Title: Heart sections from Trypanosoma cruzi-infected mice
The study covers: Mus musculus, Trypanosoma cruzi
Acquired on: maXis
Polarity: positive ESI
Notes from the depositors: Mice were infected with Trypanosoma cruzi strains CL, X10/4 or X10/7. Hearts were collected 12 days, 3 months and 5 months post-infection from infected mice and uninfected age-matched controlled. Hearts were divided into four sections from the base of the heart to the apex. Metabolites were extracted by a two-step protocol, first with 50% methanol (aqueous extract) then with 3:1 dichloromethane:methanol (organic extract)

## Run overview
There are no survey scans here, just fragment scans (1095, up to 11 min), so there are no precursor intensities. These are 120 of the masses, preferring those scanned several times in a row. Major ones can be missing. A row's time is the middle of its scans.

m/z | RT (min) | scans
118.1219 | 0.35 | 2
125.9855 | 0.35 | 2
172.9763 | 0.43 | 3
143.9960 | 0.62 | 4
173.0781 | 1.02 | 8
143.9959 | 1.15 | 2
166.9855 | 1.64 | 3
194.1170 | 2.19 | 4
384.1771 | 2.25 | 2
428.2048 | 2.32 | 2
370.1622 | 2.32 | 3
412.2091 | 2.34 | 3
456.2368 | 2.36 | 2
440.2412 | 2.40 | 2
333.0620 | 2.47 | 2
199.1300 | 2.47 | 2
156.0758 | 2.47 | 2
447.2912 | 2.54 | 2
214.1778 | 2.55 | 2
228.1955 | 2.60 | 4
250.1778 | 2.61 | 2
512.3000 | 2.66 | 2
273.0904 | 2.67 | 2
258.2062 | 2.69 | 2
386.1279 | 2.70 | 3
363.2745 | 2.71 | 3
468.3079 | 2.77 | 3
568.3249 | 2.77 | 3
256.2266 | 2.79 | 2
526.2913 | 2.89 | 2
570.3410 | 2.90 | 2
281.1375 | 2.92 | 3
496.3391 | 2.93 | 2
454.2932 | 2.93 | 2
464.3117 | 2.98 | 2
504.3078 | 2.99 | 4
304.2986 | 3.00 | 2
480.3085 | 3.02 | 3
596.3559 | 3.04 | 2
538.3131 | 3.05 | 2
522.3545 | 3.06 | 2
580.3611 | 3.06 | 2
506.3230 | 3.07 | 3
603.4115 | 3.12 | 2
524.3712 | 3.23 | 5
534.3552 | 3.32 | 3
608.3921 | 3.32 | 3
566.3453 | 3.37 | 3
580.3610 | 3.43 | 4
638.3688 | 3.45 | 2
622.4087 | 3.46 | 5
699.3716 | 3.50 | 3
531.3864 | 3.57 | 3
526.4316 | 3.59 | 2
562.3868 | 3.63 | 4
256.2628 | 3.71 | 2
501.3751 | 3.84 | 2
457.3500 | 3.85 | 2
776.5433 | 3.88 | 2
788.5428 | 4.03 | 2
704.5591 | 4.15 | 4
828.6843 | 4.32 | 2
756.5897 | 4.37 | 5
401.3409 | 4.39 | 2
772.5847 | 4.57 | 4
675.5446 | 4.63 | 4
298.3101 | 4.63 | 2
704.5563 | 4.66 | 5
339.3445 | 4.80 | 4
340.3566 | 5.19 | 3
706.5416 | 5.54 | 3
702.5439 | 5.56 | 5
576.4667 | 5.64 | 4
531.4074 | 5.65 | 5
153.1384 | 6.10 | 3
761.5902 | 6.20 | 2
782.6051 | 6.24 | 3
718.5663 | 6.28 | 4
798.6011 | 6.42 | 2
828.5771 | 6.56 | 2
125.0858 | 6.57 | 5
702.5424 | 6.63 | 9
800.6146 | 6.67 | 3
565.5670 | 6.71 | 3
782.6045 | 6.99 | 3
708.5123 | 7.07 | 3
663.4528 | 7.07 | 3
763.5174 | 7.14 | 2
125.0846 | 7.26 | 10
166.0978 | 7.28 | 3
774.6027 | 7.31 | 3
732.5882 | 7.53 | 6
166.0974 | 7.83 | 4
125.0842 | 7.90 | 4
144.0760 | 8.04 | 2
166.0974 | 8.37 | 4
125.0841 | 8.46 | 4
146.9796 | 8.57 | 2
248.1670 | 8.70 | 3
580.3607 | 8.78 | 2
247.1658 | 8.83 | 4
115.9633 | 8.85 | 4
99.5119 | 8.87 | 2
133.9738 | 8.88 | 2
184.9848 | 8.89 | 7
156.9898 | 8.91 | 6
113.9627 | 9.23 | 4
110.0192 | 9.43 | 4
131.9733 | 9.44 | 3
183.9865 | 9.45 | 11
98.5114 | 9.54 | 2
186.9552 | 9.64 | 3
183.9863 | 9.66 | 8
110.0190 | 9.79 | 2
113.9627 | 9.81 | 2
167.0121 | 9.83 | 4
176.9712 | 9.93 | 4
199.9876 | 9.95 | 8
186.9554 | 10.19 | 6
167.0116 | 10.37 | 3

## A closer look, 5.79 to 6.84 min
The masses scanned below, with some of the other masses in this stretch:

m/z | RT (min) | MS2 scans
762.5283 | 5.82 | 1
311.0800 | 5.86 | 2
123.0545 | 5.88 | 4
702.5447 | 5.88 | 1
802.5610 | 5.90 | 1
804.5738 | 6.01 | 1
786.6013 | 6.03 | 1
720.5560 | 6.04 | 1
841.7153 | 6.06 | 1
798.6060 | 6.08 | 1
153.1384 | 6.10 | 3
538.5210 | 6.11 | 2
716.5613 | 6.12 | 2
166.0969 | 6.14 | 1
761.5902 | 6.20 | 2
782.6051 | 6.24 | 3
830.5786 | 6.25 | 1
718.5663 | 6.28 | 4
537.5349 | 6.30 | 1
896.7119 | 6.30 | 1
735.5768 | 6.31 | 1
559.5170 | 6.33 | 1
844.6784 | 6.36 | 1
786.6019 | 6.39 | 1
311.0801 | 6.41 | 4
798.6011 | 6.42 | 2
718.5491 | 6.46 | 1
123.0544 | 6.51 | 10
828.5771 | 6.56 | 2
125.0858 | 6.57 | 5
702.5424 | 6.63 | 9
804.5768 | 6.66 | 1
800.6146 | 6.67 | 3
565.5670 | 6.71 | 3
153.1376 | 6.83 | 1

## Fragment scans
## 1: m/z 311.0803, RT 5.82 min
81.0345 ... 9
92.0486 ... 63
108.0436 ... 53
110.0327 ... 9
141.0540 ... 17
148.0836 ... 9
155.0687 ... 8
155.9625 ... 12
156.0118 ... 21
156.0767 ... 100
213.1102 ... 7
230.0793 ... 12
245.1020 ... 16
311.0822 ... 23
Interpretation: Level 3: C12H14N4O4S | [M+H]+ | Sulfadimethoxine or isomer | c1cc(N)ccc1S(=O)(=O)Nc1cc(OC)nc(OC)n1 Could also be Sulfadoxine (COc1ncnc(NS(=O)(=O)c2ccc(N)cc2)c1OC).
Peak assignments:
92.0486 C6H6N+
108.0436 C6H6NO+
141.0540 C7H9O3+ loss of C5H6N4OS
155.0687 C8H11O3+ loss of C4H4N4OS
156.0118 C6H6NO2S+ loss of C6H9N3O2
156.0767 C6H10N3O2+ loss of C6H5NO2S
245.1020 C12H13N4O2+ loss of H2O2S
311.0822 C12H15N4O4S+ precursor

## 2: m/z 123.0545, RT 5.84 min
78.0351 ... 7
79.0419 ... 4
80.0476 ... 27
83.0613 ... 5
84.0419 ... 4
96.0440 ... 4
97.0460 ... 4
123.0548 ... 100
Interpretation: [M+H]+ of C6H6N2O, probably Nicotinamide, NC(=O)c1cccnc1. Estimated probability 0.87. Likely class: Pyridines and derivatives.
Structure candidates for C6H6N2O [M+H]+, most likely first:
Nicotinamide, NC(=O)c1cccnc1 (87%)
not listed (13%)
Peak assignments:
80.0476 C5H6N+ loss of HNCO
96.0440 C5H6NO+ loss of HCN
123.0548 C6H7N2O+ precursor

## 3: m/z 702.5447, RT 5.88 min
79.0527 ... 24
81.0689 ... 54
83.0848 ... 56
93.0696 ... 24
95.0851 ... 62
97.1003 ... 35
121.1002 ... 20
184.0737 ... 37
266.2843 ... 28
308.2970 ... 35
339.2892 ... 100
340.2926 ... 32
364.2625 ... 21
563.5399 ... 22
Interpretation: Composition C39H77NO7P+; not identified further. Estimated probability 1.00.
Peak assignments:
79.0527 C6H7+
81.0689 C6H9+
83.0848 C6H11+
93.0696 C7H9+
95.0851 C7H11+
97.1003 C7H13+
121.1002 C9H13+
266.2843 C18H36N+
339.2892 C21H39O3+
563.5399 C37H71O3+ loss of C2H6NO4P

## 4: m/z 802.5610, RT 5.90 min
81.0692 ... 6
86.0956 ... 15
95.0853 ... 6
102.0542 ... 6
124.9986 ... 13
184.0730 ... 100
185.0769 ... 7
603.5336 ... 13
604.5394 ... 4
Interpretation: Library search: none. No formula scored well. Low-mass fragments fit 102.0542 C4H8NO2+, 95.0853 C7H11+, 86.0956 C5H12N+.

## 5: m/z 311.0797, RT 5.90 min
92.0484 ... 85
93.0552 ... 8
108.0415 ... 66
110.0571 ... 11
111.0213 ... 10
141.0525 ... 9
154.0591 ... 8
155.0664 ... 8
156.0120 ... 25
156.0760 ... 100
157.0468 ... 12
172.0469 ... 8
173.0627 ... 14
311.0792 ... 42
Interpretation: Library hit: Sulfadimethoxine; C12H14N4O4S; [M+H]+; COc1cc(NS(=O)(=O)c2ccc(N)cc2)nc(OC)n1.
Peak assignments:
92.0484 C6H6N+
93.0552 C3H9O3+
154.0591 C6H8N3O2+ loss of C6H7NO2S
156.0120 C6H6NO2S+ loss of C6H9N3O2
156.0760 C6H10N3O2+ loss of C6H5NO2S
173.0627 C8H13O2S+ loss of C4H2N4O2
311.0792 C12H15N4O4S+ precursor

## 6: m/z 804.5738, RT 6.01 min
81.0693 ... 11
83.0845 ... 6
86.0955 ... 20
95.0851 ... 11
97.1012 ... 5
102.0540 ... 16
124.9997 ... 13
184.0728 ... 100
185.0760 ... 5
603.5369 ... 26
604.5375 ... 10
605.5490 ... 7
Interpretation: Best ion formula, uncertain: C43H83NO10P+. Estimated probability 0.54.
Structure candidates for C43H82NO10P [M+H]+, most likely first:
CCCCCCCCC=CCCCCCCCC(=O)OC(COC(=O)CCCCCCCCCCCCCCCCC)COP(=O)(O)OCCNCC(=O)O (15%)
not listed (85%)
Peak assignments:
81.0693 C6H9+
83.0845 C6H11+
86.0955 C5H12N+
95.0851 C7H11+
97.1012 C7H13+
102.0540 C4H8NO2+
605.5490 C39H73O4+ loss of C4H10NO6P

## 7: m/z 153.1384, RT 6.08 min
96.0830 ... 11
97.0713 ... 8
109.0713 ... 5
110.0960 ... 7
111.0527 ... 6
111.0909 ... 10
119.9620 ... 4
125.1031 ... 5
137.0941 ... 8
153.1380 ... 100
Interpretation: Composition C9H17N2+; not identified further.

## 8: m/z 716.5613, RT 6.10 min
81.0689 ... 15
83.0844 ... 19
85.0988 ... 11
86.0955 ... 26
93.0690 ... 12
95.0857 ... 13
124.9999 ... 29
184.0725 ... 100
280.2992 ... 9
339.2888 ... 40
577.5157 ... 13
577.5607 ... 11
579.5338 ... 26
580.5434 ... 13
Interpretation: ether phosphatidylcholine; PC O-32:2; C40H78NO7P; [M+H]+.
Peak assignments:
81.0689 C6H9+
83.0844 C6H11+
86.0955 C5H12N+
93.0690 C7H9+
95.0857 C7H11+
280.2992 C19H38N+
339.2888 C21H39O3+
577.5157 C37H69O4+ loss of C3H10NO3P
579.5338 C37H71O4+ loss of C3H8NO3P

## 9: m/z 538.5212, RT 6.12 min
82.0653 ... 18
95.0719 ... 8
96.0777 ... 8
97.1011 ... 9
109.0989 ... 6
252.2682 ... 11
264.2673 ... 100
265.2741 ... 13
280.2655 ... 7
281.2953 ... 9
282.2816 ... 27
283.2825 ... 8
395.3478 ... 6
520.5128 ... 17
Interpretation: Tentative: Cer 18:1;O2/16:0 (C34H67NO3, [M+H]+).
Peak assignments:
82.0653 C5H8N+
252.2682 C17H34N+
264.2673 C18H34N+

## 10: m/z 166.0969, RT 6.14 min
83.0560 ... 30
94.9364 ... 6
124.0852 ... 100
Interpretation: Best ion formula, uncertain: C8H12N3O+. Estimated probability 0.52.
Peak assignments:
124.0852 C6H10N3+ loss of C2H2O

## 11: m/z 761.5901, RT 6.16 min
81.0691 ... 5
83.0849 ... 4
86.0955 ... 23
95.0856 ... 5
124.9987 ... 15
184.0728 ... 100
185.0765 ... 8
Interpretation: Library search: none. No formula scored well. Low-mass fragments fit 95.0856 C7H11+, 86.0955 C5H12N+.

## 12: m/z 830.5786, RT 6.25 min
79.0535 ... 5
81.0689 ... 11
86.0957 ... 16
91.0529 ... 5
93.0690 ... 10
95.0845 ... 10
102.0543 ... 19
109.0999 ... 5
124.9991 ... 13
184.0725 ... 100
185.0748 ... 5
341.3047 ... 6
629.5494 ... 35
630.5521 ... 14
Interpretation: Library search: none. No formula scored well. Low-mass fragments fit 102.0543 C4H8NO2+, 86.0957 C5H12N+.

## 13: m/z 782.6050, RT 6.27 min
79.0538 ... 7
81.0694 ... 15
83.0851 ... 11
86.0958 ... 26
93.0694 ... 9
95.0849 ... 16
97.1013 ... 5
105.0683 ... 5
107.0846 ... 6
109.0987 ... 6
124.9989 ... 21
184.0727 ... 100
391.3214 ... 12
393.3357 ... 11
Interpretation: Best ion formula, uncertain: C45H85NO7P+. Estimated probability 0.79. Likely class: Glycerophospholipids.
Peak assignments:
79.0538 C6H7+
81.0694 C6H9+
83.0851 C6H11+
86.0958 C5H12N+
93.0694 C7H9+
95.0849 C7H11+
97.1013 C7H13+
105.0683 C8H9+
107.0846 C8H11+
393.3357 C25H45O3+

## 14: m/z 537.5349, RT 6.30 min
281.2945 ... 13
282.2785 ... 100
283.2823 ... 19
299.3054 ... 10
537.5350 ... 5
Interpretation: Tentatively N-[2-(hexadecanoylamino)ethyl]hexadecanamide, CCCCCCCCCCCCCCCC(=O)NCCNC(=O)CCCCCCCCCCCCCCC or a related isomer (C34H68N2O2, [M+H]+). Estimated probability 0.68.
Peak assignments:
281.2945 C18H37N2+
282.2785 C18H36NO+
299.3054 C18H39N2O+
537.5350 C34H69N2O2+ precursor

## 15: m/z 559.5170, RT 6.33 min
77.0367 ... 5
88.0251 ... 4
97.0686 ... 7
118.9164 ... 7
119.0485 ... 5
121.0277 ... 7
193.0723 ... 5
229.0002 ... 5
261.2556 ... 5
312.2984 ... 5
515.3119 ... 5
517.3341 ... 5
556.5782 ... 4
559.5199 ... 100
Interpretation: Appears at about the same time as scan 14, and together they fit one molecule, C34H68N2O2, as [M+H]+ there and [M+Na]+ here. That would make the ion C34H68N2NaO2+.

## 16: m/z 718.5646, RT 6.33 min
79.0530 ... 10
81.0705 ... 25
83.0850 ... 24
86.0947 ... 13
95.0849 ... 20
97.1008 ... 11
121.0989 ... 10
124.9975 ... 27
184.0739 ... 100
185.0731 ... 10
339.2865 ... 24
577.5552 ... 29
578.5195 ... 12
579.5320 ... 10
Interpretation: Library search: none. No formula scored well. Low-mass fragments fit 97.1008 C7H13+, 86.0947 C5H12N+, 83.0850 C6H11+, 81.0705 C6H9+.

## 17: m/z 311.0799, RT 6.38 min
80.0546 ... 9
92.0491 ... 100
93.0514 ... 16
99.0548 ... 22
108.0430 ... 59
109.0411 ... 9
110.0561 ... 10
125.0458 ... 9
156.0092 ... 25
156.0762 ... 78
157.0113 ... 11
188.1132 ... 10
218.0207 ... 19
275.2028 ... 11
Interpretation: [M+H]+ of C12H14N4O4S. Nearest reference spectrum Sulfadimethoxine, O=S(=O)(Nc1cc(OC)nc(OC)n1)c1ccc(N)cc1; the fit is partial, so an isomer is as likely. Alternative with the same formula: Sulfadoxine (COc1ncnc(NS(=O)(=O)c2ccc(N)cc2)c1OC).
Peak assignments:
92.0491 C6H6N+
99.0548 C4H7N2O+
108.0430 C6H6NO+
156.0762 C6H10N3O2+ loss of C6H5NO2S
218.0207 C6H8N3O4S+ loss of C6H7N

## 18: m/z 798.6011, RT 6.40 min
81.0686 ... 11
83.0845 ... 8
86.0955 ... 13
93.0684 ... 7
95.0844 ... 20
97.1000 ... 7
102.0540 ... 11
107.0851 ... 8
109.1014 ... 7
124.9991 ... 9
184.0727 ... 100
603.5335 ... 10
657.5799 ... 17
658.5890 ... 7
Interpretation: Composition C45H85NO8P+; not identified further. Estimated probability 0.96.
Peak assignments:
81.0686 C6H9+
83.0845 C6H11+
86.0955 C5H12N+
93.0684 C7H9+
95.0844 C7H11+
97.1000 C7H13+
102.0540 C4H8NO2+
107.0851 C8H11+
109.1014 C8H13+
603.5335 C39H71O4+ loss of C6H14NO4P
657.5799 C43H77O4+ loss of C2H8NO4P

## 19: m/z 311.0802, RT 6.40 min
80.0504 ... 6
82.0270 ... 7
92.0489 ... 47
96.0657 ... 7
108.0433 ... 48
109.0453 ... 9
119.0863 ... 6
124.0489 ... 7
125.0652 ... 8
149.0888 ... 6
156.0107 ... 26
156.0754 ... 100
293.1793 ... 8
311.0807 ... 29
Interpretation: [M+H]+ of C12H14N4O4S, probably Sulfadimethoxine, COc1cc(NS(=O)(=O)c2ccc(N)cc2)nc(OC)n1. Estimated probability 0.71. Likely class: Benzene and substituted derivatives. A better scan would help confirm this.
Structure candidates for C12H14N4O4S [M+H]+, most likely first:
Sulfadimethoxine, COc1cc(NS(=O)(=O)c2ccc(N)cc2)nc(OC)n1 (71%)
sulphamoprine, COc1cc(OC)nc(NS(=O)(=O)c2ccc(N)cc2)n1 (11%)
not listed (18%)
Peak assignments:
80.0504 C5H6N+
92.0489 C6H6N+
108.0433 C6H6NO+
119.0863 C9H11+ loss of C3H4N4O4S
124.0489 C5H6N3O+ loss of C7H9NO3S
156.0107 C6H6NO2S+ loss of C6H9N3O2
156.0754 C6H10N3O2+ loss of C6H5NO2S
311.0807 C12H15N4O4S+ precursor

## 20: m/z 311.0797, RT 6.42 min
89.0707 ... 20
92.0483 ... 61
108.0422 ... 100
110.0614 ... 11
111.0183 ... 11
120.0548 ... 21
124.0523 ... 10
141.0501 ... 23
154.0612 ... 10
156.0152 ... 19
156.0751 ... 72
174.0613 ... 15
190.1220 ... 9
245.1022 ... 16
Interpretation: Level 3: C12H14N4O4S | [M+H]+ | Sulfadimethoxine or isomer | COc1cc(NS(=O)(=O)c2ccc(N)cc2)nc(OC)n1.
Peak assignments:
89.0707 C3H9N2O+
92.0483 C6H6N+
120.0548 C6H6N3+ loss of C6H9NO4S
154.0612 C6H8N3O2+ loss of C6H7NO2S
156.0751 C6H10N3O2+ loss of C6H5NO2S
245.1022 C12H13N4O2+ loss of H2O2S

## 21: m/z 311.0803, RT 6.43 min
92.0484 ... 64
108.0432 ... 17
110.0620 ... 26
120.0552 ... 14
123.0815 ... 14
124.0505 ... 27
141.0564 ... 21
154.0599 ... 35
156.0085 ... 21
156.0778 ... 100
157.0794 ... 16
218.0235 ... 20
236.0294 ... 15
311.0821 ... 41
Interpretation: Level 3: C12H14N4O4S | [M+H]+ | Sulfadimethoxine or isomer | COc1cc(NS(=O)(=O)c2ccc(N)cc2)nc(OC)n1.
Peak assignments:
92.0484 C6H6N+
108.0432 C6H6NO+
120.0552 C6H6N3+ loss of C6H9NO4S
124.0505 C5H6N3O+ loss of C7H9NO3S
154.0599 C6H8N3O2+ loss of C6H7NO2S
311.0821 C12H15N4O4S+ precursor

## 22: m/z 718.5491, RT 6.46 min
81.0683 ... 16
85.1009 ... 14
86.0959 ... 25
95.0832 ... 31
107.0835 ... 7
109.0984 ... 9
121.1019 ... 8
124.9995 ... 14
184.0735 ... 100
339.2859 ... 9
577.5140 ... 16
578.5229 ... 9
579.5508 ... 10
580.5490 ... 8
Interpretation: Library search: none. No formula scored well. Low-mass fragments fit 121.1019 C9H13+, 86.0959 C5H12N+, 85.1009 C6H13+.

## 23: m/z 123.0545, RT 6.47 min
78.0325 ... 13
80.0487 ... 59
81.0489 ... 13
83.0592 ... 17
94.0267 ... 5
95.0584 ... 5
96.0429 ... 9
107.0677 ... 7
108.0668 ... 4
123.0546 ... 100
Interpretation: [M+H]+ of C6H6N2O, probably Nicotinamide, NC(=O)c1cccnc1. Estimated probability 0.86. Likely class: Pyridines and derivatives.
Structure candidates for C6H6N2O [M+H]+, most likely first:
Nicotinamide, NC(=O)c1cccnc1 (86%)
Isonicotinamide, NC(=O)c1ccncc1 (6%)
not listed (8%)
Peak assignments:
78.0325 C5H4N+ loss of CH3NO
80.0487 C5H6N+ loss of HNCO
94.0267 C5H4NO+ loss of CH3N
95.0584 C5H7N2+ loss of CO
96.0429 C5H6NO+ loss of HCN
123.0546 C6H7N2O+ precursor

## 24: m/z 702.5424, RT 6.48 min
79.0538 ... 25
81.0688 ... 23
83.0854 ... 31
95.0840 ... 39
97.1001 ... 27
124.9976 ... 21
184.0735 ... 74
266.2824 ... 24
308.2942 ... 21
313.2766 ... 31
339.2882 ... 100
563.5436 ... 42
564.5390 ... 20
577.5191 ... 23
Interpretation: Composition C39H77NO7P+; not identified further. Estimated probability 0.98.
Peak assignments:
79.0538 C6H7+
81.0688 C6H9+
83.0854 C6H11+
95.0840 C7H11+
97.1001 C7H13+
266.2824 C18H36N+
308.2942 C20H38NO+
339.2882 C21H39O3+
577.5191 C37H69O4+ loss of C2H8NO3P

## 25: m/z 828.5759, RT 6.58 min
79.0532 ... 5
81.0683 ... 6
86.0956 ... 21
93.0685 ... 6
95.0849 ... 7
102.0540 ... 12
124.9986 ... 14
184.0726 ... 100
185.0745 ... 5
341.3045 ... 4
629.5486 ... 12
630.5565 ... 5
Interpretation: Best ion formula, uncertain: C43H84NNaO10P+. Another ion of the same compound would help confirm this. Estimated probability 0.77.
Peak assignments:
79.0532 C6H7+
86.0956 C5H12N+
95.0849 C7H11+
102.0540 C4H8NO2+
341.3045 C21H41O3+

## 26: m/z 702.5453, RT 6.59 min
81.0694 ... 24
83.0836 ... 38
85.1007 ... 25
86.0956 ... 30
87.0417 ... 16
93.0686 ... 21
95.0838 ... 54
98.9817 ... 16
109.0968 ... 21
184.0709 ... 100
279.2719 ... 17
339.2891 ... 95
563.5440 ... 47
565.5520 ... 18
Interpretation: Composition C39H77NO7P+; not identified further. Estimated probability 0.97. Likely class: Glycerophospholipids.
Peak assignments:
81.0694 C6H9+
83.0836 C6H11+
85.1007 C6H13+
86.0956 C5H12N+
93.0686 C7H9+
95.0838 C7H11+
339.2891 C21H39O3+
565.5520 C37H73O3+ loss of C2H4NO4P

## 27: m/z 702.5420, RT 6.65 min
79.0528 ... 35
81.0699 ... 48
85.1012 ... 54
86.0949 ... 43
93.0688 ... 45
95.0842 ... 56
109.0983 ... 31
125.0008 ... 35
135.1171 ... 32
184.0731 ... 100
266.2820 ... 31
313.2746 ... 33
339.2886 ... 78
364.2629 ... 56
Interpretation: Composition C39H77NO7P+; not identified further. Estimated probability 0.98. Likely class: Glycerophospholipids.
Peak assignments:
79.0528 C6H7+
81.0699 C6H9+
85.1012 C6H13+
86.0949 C5H12N+
93.0688 C7H9+
95.0842 C7H11+
135.1171 C10H15+
266.2820 C18H36N+
339.2886 C21H39O3+
364.2629 C25H34NO+

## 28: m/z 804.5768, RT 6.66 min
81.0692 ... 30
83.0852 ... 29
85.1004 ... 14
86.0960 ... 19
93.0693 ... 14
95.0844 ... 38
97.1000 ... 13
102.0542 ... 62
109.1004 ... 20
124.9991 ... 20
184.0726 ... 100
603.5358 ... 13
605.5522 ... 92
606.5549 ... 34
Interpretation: Likely formula C43H82NO10P ([M+H]+, ion C43H83NO10P+). Estimated probability 0.94. Likely class: Glycerophospholipids.
Peak assignments:
81.0692 C6H9+
83.0852 C6H11+
85.1004 C6H13+
86.0960 C5H12N+
93.0693 C7H9+
95.0844 C7H11+
97.1000 C7H13+
102.0542 C4H8NO2+
109.1004 C8H13+
603.5358 C39H71O4+
605.5522 C39H73O4+ loss of C4H10NO6P

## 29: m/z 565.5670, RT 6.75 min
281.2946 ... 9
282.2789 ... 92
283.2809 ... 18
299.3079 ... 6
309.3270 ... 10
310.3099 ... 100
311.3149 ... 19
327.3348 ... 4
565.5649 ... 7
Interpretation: Likely N-[2-(hexadecanoylamino)ethyl]octadecanamide, CCCCCCCCCCCCCCCCCC(=O)NCCNC(=O)CCCCCCCCCCCCCCC or a close isomer (C36H72N2O2, [M+H]+). Estimated probability 0.73. Likely class: Fatty Acyls.
Peak assignments:
281.2946 C18H37N2+
282.2789 C18H36NO+
309.3270 C20H41N2+
310.3099 C20H40NO+
327.3348 C20H43N2O+
565.5649 C36H73N2O2+ precursor

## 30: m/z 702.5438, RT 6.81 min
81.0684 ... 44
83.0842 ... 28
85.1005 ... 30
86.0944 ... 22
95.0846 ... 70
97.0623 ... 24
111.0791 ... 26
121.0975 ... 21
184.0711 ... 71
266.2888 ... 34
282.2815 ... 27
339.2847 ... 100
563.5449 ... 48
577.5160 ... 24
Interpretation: Best ion formula, uncertain: C39H77NO7P+. Estimated probability 0.75.
Peak assignments:
81.0684 C6H9+
83.0842 C6H11+
85.1005 C6H13+
95.0846 C7H11+
111.0791 C7H11O+
339.2847 C21H39O3+
577.5160 C37H69O4+ loss of C2H8NO3P

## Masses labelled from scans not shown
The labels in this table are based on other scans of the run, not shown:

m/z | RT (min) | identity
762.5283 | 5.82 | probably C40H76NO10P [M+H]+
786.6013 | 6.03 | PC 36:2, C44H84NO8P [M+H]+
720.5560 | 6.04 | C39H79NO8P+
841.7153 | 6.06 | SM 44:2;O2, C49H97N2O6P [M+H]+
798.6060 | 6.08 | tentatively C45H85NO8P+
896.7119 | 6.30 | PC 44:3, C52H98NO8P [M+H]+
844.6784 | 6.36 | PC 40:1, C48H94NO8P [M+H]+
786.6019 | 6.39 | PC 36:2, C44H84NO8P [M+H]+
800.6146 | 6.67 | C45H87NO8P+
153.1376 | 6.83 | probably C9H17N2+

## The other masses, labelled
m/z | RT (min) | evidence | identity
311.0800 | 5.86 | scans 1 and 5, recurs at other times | putatively Sulfadimethoxine, C12H14N4O4S [M+H]+, often an added standard (perhaps background, or a peak's tail)
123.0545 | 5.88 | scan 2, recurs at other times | likely Nicotinamide, C6H6N2O [M+H]+ (perhaps background, or a peak's tail)
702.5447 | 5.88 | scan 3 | C39H77NO7P+
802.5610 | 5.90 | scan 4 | unknown
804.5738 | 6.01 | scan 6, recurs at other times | tentatively C43H83NO10P+ (perhaps background, or a peak's tail)
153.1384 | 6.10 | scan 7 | probably C9H17N2+
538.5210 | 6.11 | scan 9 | tentatively Cer 18:1;O2/16:0 or an isomer, C34H67NO3 [M+H]+
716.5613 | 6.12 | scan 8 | PC O-32:2, C40H78NO7P [M+H]+
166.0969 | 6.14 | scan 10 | tentatively C8H12N3O+
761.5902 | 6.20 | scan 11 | unknown
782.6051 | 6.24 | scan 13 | tentatively C45H85NO7P+
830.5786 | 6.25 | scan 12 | unknown
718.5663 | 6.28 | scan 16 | unknown
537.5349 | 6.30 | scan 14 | tentatively N-[2-(hexadecanoylamino)ethyl]hexadecanamide or an isomer, C34H68N2O2 [M+H]+, usually a lab contaminant
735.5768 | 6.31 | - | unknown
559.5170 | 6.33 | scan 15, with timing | probably [M+Na]+ of the molecule that gives 537.5349 (tentatively N-[2-(hexadecanoylamino)ethyl]hexadecanamide or an isomer), usually a lab contaminant
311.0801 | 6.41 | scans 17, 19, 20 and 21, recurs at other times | likely Sulfadimethoxine, C12H14N4O4S [M+H]+, often an added standard (perhaps background, or a peak's tail)
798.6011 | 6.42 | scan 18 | C45H85NO8P+
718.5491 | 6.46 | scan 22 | unknown
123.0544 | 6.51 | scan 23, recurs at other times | likely Nicotinamide, C6H6N2O [M+H]+ (perhaps background, or a peak's tail)
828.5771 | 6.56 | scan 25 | tentatively C43H84NNaO10P+
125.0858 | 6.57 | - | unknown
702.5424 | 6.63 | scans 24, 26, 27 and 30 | C39H77NO7P+
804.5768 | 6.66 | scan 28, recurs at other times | probably C43H82NO10P [M+H]+ (perhaps background, or a peak's tail)
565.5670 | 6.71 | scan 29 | likely N-[2-(hexadecanoylamino)ethyl]octadecanamide or an isomer, C36H72N2O2 [M+H]+, usually a lab contaminant

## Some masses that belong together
- At 6.30 min, 2 masses probably come from one molecule, tentatively N-[2-(hexadecanoylamino)ethyl]hexadecanamide or an isomer (C34H68N2O2), usually a lab contaminant: 537.5349 [M+H]+ and 559.5170 [M+Na]+.